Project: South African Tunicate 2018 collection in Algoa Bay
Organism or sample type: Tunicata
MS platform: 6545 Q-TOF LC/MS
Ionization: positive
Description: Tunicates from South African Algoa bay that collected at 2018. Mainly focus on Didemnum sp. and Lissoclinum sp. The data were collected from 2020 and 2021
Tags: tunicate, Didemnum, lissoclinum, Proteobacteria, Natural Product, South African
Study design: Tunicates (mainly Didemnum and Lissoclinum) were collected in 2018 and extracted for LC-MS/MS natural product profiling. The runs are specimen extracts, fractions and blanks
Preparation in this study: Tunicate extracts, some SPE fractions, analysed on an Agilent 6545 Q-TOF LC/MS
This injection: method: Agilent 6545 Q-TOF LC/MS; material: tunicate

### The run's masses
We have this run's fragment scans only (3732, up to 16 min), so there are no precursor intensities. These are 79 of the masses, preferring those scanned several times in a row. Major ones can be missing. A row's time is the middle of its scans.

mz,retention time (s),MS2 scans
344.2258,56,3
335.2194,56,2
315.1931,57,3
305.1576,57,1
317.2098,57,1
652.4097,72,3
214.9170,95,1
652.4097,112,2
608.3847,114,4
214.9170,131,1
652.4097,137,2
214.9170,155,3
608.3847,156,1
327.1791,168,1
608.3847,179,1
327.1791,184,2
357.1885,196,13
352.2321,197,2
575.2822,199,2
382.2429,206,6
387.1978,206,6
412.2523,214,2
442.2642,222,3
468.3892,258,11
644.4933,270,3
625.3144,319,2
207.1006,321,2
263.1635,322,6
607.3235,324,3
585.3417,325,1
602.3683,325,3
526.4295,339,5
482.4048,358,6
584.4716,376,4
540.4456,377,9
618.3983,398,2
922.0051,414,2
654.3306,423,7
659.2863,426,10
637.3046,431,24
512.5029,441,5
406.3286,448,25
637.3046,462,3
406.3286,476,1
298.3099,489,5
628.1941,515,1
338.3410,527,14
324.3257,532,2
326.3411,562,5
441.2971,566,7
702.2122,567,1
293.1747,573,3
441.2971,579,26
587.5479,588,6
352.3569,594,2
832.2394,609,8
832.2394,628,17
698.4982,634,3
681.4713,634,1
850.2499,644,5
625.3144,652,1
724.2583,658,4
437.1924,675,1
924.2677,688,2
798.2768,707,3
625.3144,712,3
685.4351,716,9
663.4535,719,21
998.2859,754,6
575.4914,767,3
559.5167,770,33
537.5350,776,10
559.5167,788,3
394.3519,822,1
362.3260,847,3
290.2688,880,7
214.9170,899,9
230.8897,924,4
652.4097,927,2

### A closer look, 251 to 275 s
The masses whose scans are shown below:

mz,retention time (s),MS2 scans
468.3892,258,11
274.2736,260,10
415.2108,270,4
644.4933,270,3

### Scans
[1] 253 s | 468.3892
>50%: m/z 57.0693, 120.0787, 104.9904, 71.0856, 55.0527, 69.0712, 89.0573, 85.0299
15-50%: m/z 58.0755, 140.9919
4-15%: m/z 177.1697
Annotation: Likely Hexaethylene glycol monododecyl ether, CCCCCCCCCCCCOCCOCCOCCOCCOCCOCCO or a close isomer (C24H50O7, [M+NH4]+).

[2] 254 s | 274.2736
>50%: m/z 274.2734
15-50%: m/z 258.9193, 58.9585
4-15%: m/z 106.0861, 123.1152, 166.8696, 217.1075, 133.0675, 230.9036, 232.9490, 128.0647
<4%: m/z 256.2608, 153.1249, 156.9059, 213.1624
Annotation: Tentative composition C16H36NO2+.

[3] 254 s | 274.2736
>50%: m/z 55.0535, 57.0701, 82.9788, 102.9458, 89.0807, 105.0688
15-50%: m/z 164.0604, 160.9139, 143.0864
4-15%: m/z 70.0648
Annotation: Ion formula C16H36NO2+; adduct and structure open.

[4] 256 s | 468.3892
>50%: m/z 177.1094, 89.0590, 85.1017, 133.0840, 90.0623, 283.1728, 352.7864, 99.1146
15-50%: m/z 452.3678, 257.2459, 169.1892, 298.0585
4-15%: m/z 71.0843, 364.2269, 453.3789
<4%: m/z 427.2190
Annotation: Tentative composition C24H54NO7+. Some main peaks are unassigned, so the spectrum may be mixed.

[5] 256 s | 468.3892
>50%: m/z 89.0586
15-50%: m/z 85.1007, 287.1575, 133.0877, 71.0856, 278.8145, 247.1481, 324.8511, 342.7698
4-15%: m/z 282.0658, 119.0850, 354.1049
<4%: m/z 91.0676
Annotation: Tentative composition C24H54NO7+.

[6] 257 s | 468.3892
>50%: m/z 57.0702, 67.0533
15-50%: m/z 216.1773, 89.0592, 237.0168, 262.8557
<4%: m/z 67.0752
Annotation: Tentative composition C24H54NO7+.
Structure candidates for C24H50O7 [M+NH4]+, most likely first: Hexaethylene glycol monododecyl ether, CCCCCCCCCCCCOCCOCCOCCOCCOCCOCCO, p=0.23; CCCCOCCOC(CC)CC(CC(C)OCCOCCOCC)OCCOCC, p=0.03; none of these, p=0.74
Fragment ions: 57.0702 C4H9+; 67.0533 C5H7+

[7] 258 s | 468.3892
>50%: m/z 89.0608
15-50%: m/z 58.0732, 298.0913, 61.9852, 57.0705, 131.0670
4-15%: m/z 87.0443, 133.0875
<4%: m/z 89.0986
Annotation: Tentative composition C24H54NO7+.

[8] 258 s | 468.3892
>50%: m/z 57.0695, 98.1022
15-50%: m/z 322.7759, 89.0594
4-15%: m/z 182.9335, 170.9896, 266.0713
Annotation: Tentative composition C24H54NO7+.
Structure candidates for C24H50O7 [M+NH4]+, most likely first: Hexaethylene glycol monododecyl ether, CCCCCCCCCCCCOCCOCCOCCOCCOCCOCCO, p=0.39; none of these, p=0.61
Fragment ions: 57.0695 C4H9+

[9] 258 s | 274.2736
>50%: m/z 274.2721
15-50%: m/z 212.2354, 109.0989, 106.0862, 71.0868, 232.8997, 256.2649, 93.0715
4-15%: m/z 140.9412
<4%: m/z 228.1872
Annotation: Ion C16H36NO2+, likely [M+H]+ of C16H35NO2; structure open.

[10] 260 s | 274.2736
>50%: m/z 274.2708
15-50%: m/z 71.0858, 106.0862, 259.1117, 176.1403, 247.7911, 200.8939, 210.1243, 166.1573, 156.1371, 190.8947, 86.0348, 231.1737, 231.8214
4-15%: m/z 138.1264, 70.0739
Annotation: Low-mass fragments fit 106.0862 C4H12NO2+, 71.0858 C5H11+. No confident formula. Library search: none.

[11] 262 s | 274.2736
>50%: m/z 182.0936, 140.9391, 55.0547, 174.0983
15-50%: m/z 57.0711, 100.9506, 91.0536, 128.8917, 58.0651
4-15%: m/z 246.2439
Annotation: Tentative composition C16H36NO2+. Some main peaks are unassigned, so the spectrum may be mixed.

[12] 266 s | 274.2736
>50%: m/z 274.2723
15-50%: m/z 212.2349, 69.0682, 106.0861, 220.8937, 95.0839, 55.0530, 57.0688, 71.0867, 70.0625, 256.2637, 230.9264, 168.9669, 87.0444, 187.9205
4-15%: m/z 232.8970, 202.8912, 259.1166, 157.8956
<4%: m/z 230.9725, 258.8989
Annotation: Tentative composition C16H36NO2+. Some main peaks are unassigned, so the spectrum may be mixed.

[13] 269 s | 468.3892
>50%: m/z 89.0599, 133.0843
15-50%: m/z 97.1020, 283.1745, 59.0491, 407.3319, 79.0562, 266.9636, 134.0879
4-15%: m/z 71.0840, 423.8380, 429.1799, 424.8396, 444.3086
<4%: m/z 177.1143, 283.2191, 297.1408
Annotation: [M+NH4]+ of C24H50O7; a weak lead is Hexaethylene glycol monododecyl ether, CCCCCCCCCCCCOCCOCCOCCOCCOCCOCCO or something close to it. A better scan would help confirm this.
Fragment ions: 59.0491 C3H7O+; 97.1020 C7H13+; 283.1745 C12H27O7+ (C12H27N lost)

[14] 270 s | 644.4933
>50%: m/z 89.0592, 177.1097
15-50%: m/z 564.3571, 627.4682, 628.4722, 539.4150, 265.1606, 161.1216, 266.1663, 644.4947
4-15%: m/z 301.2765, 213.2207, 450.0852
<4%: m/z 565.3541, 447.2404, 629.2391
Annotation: Ion C32H70NO11+, likely [M+NH4]+ of C32H66O11; structure open.
Structure candidates for C32H66O11 [M+NH4]+, most likely first: CCCCCCCCCCCCOCCOCCOCCOCCOCCOCCOCCOCCOCCOCCO, p=0.46; none of these, p=0.54
Fragment ions: 89.0592 C4H9O2+; 213.2207 C14H29O+; 266.1663 C19H22O+•; 301.2765 C21H35N+•; 539.4150 C28H59O9+ (C4H11NO2 lost); 627.4682 C32H67O11+ (NH3 lost); 644.4947 C32H70NO11+ precursor

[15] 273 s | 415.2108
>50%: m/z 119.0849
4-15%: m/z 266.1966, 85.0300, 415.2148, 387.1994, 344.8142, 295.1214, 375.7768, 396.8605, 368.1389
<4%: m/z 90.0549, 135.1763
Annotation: Tentative composition C24H31O6+. A better scan would help confirm this.
Fragment ions: 119.0849 C9H11+; 415.2148 C24H31O6+ precursor

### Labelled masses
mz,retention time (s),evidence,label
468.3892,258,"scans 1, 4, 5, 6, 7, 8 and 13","likely Hexaethylene glycol monododecyl ether or an isomer, C24H50O7 [M+NH4]+, usually a lab contaminant"
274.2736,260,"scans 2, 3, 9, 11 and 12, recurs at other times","probably C16H35NO2 [M+H]+ (perhaps background, or a peak's tail)"
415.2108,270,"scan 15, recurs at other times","tentatively C24H31O6+ (perhaps background, or a peak's tail)"
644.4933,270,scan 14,probably C32H66O11 [M+NH4]+